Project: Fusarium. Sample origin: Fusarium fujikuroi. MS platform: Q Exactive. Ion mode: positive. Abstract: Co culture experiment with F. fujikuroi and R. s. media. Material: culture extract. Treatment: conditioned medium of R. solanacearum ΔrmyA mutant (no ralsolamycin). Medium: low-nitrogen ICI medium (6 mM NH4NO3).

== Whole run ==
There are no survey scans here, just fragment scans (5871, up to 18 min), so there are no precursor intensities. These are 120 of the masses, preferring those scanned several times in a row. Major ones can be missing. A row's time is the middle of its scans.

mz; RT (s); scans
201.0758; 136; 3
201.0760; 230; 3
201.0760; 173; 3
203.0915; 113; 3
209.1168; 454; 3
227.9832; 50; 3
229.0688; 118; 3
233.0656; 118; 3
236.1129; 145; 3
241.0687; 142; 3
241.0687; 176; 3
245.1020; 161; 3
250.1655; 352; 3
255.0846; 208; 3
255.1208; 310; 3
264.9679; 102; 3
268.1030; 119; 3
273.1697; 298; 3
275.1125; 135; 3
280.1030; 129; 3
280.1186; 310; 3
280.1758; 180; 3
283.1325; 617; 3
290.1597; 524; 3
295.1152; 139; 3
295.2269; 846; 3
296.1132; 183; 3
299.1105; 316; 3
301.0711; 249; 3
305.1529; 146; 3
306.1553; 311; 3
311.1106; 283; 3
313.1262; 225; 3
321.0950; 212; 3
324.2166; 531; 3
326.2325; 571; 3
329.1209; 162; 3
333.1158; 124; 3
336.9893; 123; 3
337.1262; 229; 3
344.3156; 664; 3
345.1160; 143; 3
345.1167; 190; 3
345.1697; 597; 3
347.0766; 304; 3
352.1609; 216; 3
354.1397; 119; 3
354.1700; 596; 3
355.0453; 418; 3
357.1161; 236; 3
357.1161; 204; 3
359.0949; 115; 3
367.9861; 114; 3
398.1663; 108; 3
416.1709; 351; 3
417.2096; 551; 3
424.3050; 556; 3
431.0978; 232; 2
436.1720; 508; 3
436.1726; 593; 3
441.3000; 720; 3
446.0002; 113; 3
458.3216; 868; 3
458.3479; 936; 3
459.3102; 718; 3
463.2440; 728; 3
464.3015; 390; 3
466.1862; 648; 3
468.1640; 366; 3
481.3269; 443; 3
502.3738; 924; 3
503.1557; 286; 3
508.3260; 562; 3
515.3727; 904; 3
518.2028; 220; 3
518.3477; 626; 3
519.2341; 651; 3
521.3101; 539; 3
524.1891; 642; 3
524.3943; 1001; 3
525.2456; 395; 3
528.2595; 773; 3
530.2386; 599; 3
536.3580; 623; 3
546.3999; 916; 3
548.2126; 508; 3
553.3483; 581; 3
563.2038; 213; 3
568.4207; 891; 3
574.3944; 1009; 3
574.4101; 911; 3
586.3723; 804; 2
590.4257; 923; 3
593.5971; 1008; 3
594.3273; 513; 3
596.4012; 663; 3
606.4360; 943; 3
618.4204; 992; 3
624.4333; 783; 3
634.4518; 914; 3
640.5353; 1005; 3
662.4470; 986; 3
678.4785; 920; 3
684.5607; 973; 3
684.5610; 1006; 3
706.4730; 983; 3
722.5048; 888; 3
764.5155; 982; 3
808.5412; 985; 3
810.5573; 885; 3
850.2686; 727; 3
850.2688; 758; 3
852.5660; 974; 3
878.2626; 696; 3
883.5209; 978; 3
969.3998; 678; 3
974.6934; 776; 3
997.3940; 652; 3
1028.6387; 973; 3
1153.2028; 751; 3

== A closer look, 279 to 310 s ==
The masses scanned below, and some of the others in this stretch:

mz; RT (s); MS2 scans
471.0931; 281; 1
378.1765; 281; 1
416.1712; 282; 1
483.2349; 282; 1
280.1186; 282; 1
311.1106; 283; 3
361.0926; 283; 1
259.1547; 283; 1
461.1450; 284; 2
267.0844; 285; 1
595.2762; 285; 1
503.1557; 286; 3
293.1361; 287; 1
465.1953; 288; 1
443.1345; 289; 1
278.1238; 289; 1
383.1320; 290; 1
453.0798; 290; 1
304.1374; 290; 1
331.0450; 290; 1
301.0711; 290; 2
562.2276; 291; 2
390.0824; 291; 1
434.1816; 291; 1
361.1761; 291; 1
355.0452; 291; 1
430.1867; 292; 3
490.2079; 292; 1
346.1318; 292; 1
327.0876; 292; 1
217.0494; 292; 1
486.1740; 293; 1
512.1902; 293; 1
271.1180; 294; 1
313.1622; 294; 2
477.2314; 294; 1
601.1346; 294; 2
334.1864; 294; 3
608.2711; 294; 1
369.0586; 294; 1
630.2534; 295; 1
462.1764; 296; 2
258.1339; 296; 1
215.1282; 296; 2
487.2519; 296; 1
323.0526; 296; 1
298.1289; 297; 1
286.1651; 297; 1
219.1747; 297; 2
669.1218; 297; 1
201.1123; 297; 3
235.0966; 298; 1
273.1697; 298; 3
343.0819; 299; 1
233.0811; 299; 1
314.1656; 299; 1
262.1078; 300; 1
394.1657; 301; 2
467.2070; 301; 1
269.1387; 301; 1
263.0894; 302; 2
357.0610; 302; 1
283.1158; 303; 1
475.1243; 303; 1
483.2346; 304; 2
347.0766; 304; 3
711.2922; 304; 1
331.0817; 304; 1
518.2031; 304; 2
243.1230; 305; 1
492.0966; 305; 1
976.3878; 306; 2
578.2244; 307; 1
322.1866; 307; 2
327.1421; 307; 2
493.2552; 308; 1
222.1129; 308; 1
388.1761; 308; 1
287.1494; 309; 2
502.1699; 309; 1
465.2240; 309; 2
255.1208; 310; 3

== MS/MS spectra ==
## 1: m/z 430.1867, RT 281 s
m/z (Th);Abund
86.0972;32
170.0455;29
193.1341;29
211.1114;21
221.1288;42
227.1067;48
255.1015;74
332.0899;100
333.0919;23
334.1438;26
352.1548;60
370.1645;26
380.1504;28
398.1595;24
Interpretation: Reads as calcium adduct ion (CaC17H32N3O7+). Confidence 0.59.

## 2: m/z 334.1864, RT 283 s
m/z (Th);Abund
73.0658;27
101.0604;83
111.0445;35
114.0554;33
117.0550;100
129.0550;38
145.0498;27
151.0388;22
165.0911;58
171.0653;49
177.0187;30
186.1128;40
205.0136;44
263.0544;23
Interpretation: Tentative composition C15H28NO7+. A better scan would help confirm this. Confidence 0.86.
Annotated peaks:
73.0658 = C4H9O+
101.0604 = C5H9O2+
111.0445 = C6H7O2+
117.0550 = C5H9O3+
129.0550 = C6H9O3+
145.0498 = C6H9O4+
151.0388 = C8H7O3+
165.0911 = C10H13O2+
171.0653 = C8H11O4+
177.0187 = C9H5O4+
186.1128 = C9H16NO3+

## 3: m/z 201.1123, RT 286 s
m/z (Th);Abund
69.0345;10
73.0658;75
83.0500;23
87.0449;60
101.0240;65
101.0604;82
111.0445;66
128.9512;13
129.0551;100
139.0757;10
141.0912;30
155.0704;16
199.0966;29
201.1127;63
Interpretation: Ion formula C10H17O4+; adduct and structure open. Confidence 0.97.
Annotated peaks:
69.0345 = C4H5O+
73.0658 = C4H9O+
83.0500 = C5H7O+
87.0449 = C4H7O2+
101.0240 = C4H5O3+
101.0604 = C5H9O2+
111.0445 = C6H7O2+ (loss of C4H10O2)
129.0551 = C6H9O3+ (loss of C4H8O)
139.0757 = C8H11O2+ (loss of C2H6O2)
141.0912 = C8H13O2+ (loss of C2H4O2)
155.0704 = C8H11O3+ (loss of C2H6O)
201.1127 = precursor

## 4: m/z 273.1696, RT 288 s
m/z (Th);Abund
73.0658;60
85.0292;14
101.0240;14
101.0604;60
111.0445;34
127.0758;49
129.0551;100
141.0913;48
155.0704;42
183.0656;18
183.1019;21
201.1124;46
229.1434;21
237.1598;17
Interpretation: Tentative formulas, best first: C14H25O5+ 0.82. The first would be C14H24O5 as [M+H]+. If C14H25O5+: peaks explained: 229.1434 C12H21O4+, 201.1124 C10H17O4+, 183.1019 C10H15O3+, 155.0704 C8H11O3+, 141.0913 C8H13O2+, 129.0551 C6H9O3+, 127.0758 C7H11O2+, 111.0445 C6H7O2+, 101.0604 C5H9O2+, 101.0240 C4H5O3+, 85.0292 C4H5O2+, 73.0658 C4H9O+. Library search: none.

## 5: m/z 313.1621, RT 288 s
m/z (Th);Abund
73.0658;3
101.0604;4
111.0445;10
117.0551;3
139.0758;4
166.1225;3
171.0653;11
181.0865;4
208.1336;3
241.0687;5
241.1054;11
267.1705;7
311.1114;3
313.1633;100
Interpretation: Likely formula C14H26O6 ([M+Na]+, ion C14H26NaO6+). Confidence 0.91.
Annotated peaks:
73.0658 = C4H9O+
101.0604 = C5H9O2+
111.0445 = C6H7O2+
117.0551 = C5H9O3+
139.0758 = C8H11O2+
171.0653 = C8H11O4+
241.0687 = C9H14NaO6+ (loss of C5H12)
241.1054 = C10H18NaO5+ (loss of C4H8O)

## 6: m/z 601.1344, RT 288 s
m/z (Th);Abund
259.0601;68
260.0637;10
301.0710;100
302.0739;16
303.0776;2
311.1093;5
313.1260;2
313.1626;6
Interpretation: Ion formula C32H25O12+; adduct and structure open. Confidence 0.98.
Annotated peaks:
259.0601 = C14H11O5+
301.0710 = C16H13O6+
311.1093 = C22H15O2+

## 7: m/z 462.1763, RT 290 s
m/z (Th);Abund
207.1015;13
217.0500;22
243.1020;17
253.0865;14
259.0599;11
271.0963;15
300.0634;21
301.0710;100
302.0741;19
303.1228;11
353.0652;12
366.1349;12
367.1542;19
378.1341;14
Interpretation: No confident formula. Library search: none.

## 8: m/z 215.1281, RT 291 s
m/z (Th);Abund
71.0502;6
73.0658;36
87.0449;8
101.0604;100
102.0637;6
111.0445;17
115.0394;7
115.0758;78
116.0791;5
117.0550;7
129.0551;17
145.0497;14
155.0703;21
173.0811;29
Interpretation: Tentative composition C11H19O4+. Confidence 0.53.
Annotated peaks:
71.0502 = C4H7O+
73.0658 = C4H9O+
87.0449 = C4H7O2+
101.0604 = C5H9O2+
111.0445 = C6H7O2+
115.0394 = C5H7O3+
115.0758 = C6H11O2+
117.0550 = C5H9O3+ (loss of C6H10O)
129.0551 = C6H9O3+ (loss of C5H10O)
145.0497 = C6H9O4+ (loss of C5H10)
155.0703 = C8H11O3+ (loss of C3H8O)
173.0811 = C8H13O4+ (loss of C3H6)

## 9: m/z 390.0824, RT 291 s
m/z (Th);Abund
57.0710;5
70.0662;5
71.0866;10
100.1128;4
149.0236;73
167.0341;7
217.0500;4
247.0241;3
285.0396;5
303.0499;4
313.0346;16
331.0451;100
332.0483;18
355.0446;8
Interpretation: Tentative composition C18H16NO9+. This ion alone may not settle the call. Confidence 0.63.
Annotated peaks:
57.0710 = C4H9+
149.0236 = C8H5O3+
167.0341 = C8H7O4+
285.0396 = C15H9O6+
313.0346 = C16H9O7+ (loss of C2H7NO2)
331.0451 = C16H11O8+ (loss of C2H5NO)
355.0446 = C18H11O8+ (loss of H2O + NH3)

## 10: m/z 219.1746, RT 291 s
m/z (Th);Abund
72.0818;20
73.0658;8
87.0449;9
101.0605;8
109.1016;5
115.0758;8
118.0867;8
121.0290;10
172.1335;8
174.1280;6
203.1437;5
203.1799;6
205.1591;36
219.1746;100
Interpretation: Fragments with one fitting formula: 174.1280 C12H16N+, 109.1016 C8H13+, 73.0658 C4H9O+. No confident formula. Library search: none.

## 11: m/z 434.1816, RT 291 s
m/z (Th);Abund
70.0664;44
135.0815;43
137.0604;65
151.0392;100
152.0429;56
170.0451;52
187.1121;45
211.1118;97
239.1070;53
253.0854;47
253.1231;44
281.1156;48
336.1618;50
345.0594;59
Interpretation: Fragments with one fitting formula: 135.0815 C9H11O+. No confident formula. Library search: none.

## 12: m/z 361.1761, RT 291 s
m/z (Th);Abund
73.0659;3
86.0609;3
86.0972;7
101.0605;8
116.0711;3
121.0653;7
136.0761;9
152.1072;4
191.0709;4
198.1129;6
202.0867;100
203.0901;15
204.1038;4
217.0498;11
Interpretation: Tentative composition C19H25N2O5+. Confidence 0.51.
Annotated peaks:
86.0972 = C5H12N+
101.0605 = C5H9O2+
121.0653 = C8H9O+
136.0761 = C8H10NO+
198.1129 = C10H16NO3+
202.0867 = C12H12NO2+
217.0498 = C12H9O4+

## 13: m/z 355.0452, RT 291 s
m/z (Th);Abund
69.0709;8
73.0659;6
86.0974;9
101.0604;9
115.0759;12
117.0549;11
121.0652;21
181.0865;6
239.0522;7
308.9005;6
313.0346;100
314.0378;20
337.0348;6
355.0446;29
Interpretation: Tentative composition C18H11O8+. This ion alone may not settle the call. Confidence 0.75.
Annotated peaks:
313.0346 = C16H9O7+ (loss of C2H2O)
355.0446 = precursor

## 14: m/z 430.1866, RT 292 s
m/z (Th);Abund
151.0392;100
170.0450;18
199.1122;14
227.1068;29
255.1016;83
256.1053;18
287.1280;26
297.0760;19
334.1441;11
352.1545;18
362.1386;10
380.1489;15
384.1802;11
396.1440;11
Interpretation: Reads as calcium adduct ion (CaC17H32N3O7+). Confidence 0.55.

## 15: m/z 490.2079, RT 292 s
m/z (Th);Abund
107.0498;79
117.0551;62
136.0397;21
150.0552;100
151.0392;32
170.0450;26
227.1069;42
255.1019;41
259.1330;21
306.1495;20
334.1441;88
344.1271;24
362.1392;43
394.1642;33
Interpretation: Fragments with one fitting formula: 117.0551 C5H9O3+, 107.0498 C7H7O+. Tentative formulas, best first: C26H36NO4S2+ 0.15. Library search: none.

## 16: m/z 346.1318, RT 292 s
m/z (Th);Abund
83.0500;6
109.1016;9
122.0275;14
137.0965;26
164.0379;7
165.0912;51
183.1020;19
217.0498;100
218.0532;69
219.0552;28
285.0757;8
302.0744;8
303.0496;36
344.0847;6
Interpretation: Likely formula C15H23NO6S ([M+H]+, ion C15H24NO6S+). Confidence 0.80. Likely class: Carboxylic acids and derivatives. A better scan would help confirm this.
Annotated peaks:
83.0500 = C5H7O+
109.1016 = C8H13+
122.0275 = C3H8NO2S+
137.0965 = C9H13O+
164.0379 = C5H10NO3S+
165.0912 = C10H13O2+
183.1020 = C10H15O3+
217.0498 = C12H9O4+

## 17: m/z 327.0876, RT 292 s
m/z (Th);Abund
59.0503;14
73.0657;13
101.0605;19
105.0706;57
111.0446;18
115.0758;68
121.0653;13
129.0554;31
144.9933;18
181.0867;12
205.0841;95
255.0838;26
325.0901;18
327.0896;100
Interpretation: Fragments with one fitting formula: 129.0554 C6H9O3+, 121.0653 C8H9O+, 115.0758 C6H11O2+, 111.0446 C6H7O2+, 105.0706 C8H9+, 101.0605 C5H9O2+, 73.0657 C4H9O+. No confident formula. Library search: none.

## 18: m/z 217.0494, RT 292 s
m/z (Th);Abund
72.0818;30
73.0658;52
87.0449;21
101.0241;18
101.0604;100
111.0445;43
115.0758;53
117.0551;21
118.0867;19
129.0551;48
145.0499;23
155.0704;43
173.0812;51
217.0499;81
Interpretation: Fragments with one fitting formula: 129.0551 C6H9O3+, 111.0445 C6H7O2+, 101.0241 C4H5O3+, 87.0449 C4H7O2+, 73.0658 C4H9O+, 72.0818 C4H10N+. No confident formula. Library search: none.

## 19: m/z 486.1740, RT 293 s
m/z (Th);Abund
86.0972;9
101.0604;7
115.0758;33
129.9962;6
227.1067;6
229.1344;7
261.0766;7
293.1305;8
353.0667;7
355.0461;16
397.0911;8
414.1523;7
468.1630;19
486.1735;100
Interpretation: Fragments with one fitting formula: 115.0758 C6H11O2+, 101.0604 C5H9O2+, 86.0972 C5H12N+. Commonly read as 86.0972 (leucine or isoleucine immonium), though other structures fit. No confident formula. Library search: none.

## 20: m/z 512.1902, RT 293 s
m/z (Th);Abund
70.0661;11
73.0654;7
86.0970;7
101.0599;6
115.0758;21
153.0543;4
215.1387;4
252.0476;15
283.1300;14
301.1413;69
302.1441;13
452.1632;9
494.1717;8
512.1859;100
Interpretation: Fragments with one fitting formula: 115.0758 C6H11O2+, 86.0970 C5H12N+, 73.0654 C4H9O+, 70.0661 C4H8N+. Commonly read as 70.0661 (proline immonium), though other structures fit. No confident formula. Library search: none.

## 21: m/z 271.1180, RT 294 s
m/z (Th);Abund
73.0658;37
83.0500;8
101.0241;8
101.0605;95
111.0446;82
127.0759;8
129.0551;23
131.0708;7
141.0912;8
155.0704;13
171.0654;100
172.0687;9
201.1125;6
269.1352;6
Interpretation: Tentative formulas, best first: C13H19O6+ 0.80. The first would be C13H18O6 as [M+H]+. If C13H19O6+: fragments: 201.1125 C10H17O4+, 171.0654 C8H11O4+, 155.0704 C8H11O3+, 141.0912 C8H13O2+, 131.0708 C6H11O3+, 129.0551 C6H9O3+, 127.0759 C7H11O2+, 111.0446 C6H7O2+, 101.0605 C5H9O2+, 101.0241 C4H5O3+, 83.0500 C5H7O+, 73.0658 C4H9O+. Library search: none.

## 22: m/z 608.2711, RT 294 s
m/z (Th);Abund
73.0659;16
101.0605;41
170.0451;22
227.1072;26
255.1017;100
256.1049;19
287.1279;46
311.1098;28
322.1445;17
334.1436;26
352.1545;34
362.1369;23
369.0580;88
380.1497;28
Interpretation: Fragments with one fitting formula: 101.0605 C5H9O2+. No confident formula. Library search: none.

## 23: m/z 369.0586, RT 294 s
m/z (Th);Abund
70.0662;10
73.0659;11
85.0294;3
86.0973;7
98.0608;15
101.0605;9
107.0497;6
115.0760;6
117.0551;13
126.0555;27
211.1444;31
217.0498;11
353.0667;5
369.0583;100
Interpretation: Fragments with one fitting formula: 126.0555 C6H8NO2+, 117.0551 C5H9O3+, 115.0760 C6H11O2+, 107.0497 C7H7O+, 101.0605 C5H9O2+, 98.0608 C5H8NO+, 86.0973 C5H12N+, 85.0294 C4H5O2+. Commonly read as 86.0973 (leucine or isoleucine immonium), though other structures fit. No confident formula. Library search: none.

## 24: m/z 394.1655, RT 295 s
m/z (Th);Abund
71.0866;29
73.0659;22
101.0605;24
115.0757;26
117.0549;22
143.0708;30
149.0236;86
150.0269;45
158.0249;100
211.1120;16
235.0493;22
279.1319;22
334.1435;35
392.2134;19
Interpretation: Fragments with one fitting formula: 143.0708 C7H11O3+, 117.0549 C5H9O3+, 115.0757 C6H11O2+, 101.0605 C5H9O2+. No confident formula. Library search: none.

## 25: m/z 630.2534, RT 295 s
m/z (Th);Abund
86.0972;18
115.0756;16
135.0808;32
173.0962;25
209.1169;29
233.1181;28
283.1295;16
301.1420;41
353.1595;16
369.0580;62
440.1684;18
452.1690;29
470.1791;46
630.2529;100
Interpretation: Fragments with one fitting formula: 135.0808 C9H11O+, 115.0756 C6H11O2+, 86.0972 C5H12N+. Commonly read as 86.0972 (leucine or isoleucine immonium), though other structures fit. No confident formula. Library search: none.

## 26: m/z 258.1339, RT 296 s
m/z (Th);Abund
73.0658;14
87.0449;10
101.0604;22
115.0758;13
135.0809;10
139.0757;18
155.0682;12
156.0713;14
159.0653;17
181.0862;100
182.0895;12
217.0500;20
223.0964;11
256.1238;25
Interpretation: Likely formula C12H16O5 ([M+NH4]+, ion C12H20NO5+). Confidence 0.94.
Annotated peaks:
73.0658 = C4H9O+
87.0449 = C4H7O2+
101.0604 = C5H9O2+
115.0758 = C6H11O2+
135.0809 = C9H11O+
139.0757 = C8H11O2+
159.0653 = C7H11O4+ (loss of C5H9NO)
181.0862 = C10H13O3+ (loss of C2H7NO2)
223.0964 = C12H15O4+ (loss of H2O + NH3)

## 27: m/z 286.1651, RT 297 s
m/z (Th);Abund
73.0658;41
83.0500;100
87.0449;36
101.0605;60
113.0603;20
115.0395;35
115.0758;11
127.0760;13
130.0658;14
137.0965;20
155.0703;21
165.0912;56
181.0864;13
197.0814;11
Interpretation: Precursor ion composition C14H24NO5+; no structure assigned.
Annotated peaks:
73.0658 = C4H9O+
83.0500 = C5H7O+
87.0449 = C4H7O2+
101.0605 = C5H9O2+
113.0603 = C6H9O2+
115.0395 = C5H7O3+
115.0758 = C6H11O2+
127.0760 = C7H11O2+
137.0965 = C9H13O+
155.0703 = C8H11O3+
165.0912 = C10H13O2+
181.0864 = C10H13O3+
197.0814 = C10H13O4+ (loss of C4H11NO)

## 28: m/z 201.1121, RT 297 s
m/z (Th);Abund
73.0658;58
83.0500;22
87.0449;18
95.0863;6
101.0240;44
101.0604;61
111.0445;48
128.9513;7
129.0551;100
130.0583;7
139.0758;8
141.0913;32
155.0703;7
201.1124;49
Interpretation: Ion formula C10H17O4+; adduct and structure open. Confidence 0.97.
Annotated peaks:
73.0658 = C4H9O+
83.0500 = C5H7O+
87.0449 = C4H7O2+
95.0863 = C7H11+
101.0240 = C4H5O3+
101.0604 = C5H9O2+
111.0445 = C6H7O2+ (loss of C4H10O2)
129.0551 = C6H9O3+ (loss of C4H8O)
139.0758 = C8H11O2+ (loss of C2H6O2)
141.0913 = C8H13O2+ (loss of C2H4O2)
155.0703 = C8H11O3+ (loss of C2H6O)
201.1124 = precursor

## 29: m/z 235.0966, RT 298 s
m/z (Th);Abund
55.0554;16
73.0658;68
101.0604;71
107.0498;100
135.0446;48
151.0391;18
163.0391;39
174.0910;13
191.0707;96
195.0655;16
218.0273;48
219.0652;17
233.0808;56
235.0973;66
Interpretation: Tentative composition C13H15O4+. Confidence 0.79.
Annotated peaks:
55.0554 = C4H7+
73.0658 = C4H9O+
101.0604 = C5H9O2+
107.0498 = C7H7O+
135.0446 = C8H7O2+
151.0391 = C8H7O3+ (loss of C5H8O)
163.0391 = C9H7O3+ (loss of C4H8O)
191.0707 = C11H11O3+ (loss of C2H4O)
195.0655 = C10H11O4+ (loss of C3H4)
219.0652 = C12H11O4+ (loss of CH4)
235.0973 = precursor

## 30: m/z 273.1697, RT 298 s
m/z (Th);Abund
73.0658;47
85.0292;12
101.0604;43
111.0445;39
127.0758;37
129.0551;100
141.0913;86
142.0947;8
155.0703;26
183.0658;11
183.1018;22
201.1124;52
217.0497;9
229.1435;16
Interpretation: Formula only (level 4): C14H24O5, [M+H]+.
Annotated peaks:
73.0658 = C4H9O+
85.0292 = C4H5O2+
101.0604 = C5H9O2+
111.0445 = C6H7O2+
127.0758 = C7H11O2+
129.0551 = C6H9O3+
141.0913 = C8H13O2+
155.0703 = C8H11O3+
183.1018 = C10H15O3+ (loss of C4H10O2)
201.1124 = C10H17O4+ (loss of C4H8O)
229.1435 = C12H21O4+ (loss of C2H4O)

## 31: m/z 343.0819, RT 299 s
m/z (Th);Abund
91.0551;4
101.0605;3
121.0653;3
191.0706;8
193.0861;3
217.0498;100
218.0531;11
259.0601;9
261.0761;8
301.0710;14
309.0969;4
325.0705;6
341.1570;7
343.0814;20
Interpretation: Tentative composition C18H15O7+. Confidence 0.64.
Annotated peaks:
191.0706 = C11H11O3+
217.0498 = C12H9O4+
259.0601 = C14H11O5+ (loss of C4H4O2)
261.0761 = C14H13O5+ (loss of C4H2O2)
301.0710 = C16H13O6+ (loss of C2H2O)
325.0705 = C18H13O6+ (loss of H2O)
343.0814 = precursor

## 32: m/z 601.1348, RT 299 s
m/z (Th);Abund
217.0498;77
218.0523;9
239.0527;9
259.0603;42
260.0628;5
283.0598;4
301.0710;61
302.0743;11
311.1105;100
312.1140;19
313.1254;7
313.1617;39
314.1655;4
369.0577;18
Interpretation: Ion formula C32H25O12+; adduct and structure open. A better scan would help confirm this.

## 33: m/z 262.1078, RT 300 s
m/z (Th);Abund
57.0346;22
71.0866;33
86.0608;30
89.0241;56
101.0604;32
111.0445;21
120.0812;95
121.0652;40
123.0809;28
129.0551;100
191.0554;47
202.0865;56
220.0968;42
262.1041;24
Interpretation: Tentative composition C14H16NO4+. Confidence 0.77.
Annotated peaks:
57.0346 = C3H5O+
71.0866 = C5H11+
86.0608 = C4H8NO+
89.0241 = C3H5O3+
101.0604 = C5H9O2+
111.0445 = C6H7O2+
120.0812 = C8H10N+
121.0652 = C8H9O+
123.0809 = C8H11O+
129.0551 = C6H9O3+
202.0865 = C12H12NO2+ (loss of C2H4O2)
220.0968 = C12H14NO3+ (loss of C2H2O)

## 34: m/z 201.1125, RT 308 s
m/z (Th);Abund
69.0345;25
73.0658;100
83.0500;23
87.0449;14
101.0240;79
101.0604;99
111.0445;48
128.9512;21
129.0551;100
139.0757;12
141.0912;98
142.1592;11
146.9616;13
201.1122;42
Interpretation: Ion formula C10H17O4+; adduct and structure open. Confidence 0.97.
Annotated peaks:
69.0345 = C4H5O+
73.0658 = C4H9O+
83.0500 = C5H7O+
87.0449 = C4H7O2+
101.0240 = C4H5O3+
101.0604 = C5H9O2+
111.0445 = C6H7O2+ (loss of C4H10O2)
129.0551 = C6H9O3+ (loss of C4H8O)
139.0757 = C8H11O2+ (loss of C2H6O2)
141.0912 = C8H13O2+ (loss of C2H4O2)
201.1122 = precursor

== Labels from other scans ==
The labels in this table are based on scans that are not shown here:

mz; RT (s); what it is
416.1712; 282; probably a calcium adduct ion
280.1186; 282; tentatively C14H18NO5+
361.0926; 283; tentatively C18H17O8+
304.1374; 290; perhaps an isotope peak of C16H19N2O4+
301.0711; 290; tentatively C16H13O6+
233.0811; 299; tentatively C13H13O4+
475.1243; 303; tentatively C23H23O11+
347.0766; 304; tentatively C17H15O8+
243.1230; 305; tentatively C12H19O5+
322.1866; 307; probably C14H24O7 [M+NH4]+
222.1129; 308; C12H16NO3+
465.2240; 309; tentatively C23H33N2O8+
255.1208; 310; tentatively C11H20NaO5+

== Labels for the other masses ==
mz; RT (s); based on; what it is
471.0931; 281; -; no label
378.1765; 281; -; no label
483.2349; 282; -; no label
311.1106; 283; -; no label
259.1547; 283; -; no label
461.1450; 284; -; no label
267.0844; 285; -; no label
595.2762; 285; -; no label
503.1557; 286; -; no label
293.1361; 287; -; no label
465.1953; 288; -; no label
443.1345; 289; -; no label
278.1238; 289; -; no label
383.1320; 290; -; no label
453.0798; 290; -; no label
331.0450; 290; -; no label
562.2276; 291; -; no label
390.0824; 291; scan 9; tentatively C18H16NO9+
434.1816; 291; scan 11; no label
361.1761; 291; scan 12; tentatively C19H25N2O5+
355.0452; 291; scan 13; tentatively C18H11O8+
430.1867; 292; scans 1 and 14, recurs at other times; probably a calcium adduct ion (perhaps background, or a peak's tail)
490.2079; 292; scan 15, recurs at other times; no label (perhaps background, or a peak's tail)
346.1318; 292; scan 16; probably C15H23NO6S [M+H]+
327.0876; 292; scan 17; no label
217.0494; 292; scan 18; no label
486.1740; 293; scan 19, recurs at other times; no label (perhaps background, or a peak's tail)
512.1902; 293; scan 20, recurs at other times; no label (perhaps background, or a peak's tail)
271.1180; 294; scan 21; no label
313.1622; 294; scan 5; probably C14H26O6 [M+Na]+
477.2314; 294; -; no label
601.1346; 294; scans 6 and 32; C32H25O12+
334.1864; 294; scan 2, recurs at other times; tentatively C15H28NO7+ (perhaps background, or a peak's tail)
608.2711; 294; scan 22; no label
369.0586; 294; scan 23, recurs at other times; no label (perhaps background, or a peak's tail)
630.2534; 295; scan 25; no label
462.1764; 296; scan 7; no label
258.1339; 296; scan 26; probably C12H16O5 [M+NH4]+
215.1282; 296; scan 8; tentatively C11H19O4+
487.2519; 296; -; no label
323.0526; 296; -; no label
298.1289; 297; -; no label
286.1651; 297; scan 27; C14H24NO5+
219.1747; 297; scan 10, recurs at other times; no label (perhaps background, or a peak's tail)
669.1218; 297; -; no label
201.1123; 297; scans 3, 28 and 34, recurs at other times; C10H17O4+ (perhaps background, or a peak's tail)
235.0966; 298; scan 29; tentatively C13H15O4+
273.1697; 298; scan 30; probably C14H24O5 [M+H]+
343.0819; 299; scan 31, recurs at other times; tentatively C18H15O7+ (perhaps background, or a peak's tail)
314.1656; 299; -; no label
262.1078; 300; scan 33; tentatively C14H16NO4+
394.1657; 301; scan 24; no label
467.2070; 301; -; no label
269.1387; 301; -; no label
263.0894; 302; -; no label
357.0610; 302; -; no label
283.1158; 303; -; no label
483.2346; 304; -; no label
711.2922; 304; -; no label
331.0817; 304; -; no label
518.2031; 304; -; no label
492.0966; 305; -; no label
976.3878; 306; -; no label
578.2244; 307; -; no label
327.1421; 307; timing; probably [M+Na]+ of the molecule that gives 322.1866 (C14H24O7)
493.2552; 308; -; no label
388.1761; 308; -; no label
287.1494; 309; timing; probably [M+H-H2O]+ of the molecule that gives 322.1866 (C14H24O7)
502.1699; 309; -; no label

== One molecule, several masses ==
- At 307 s, 3 masses probably come from one molecule, C14H24O7: 322.1866 [M+NH4]+, 327.1421 [M+Na]+ and 287.1494 [M+H-H2O]+.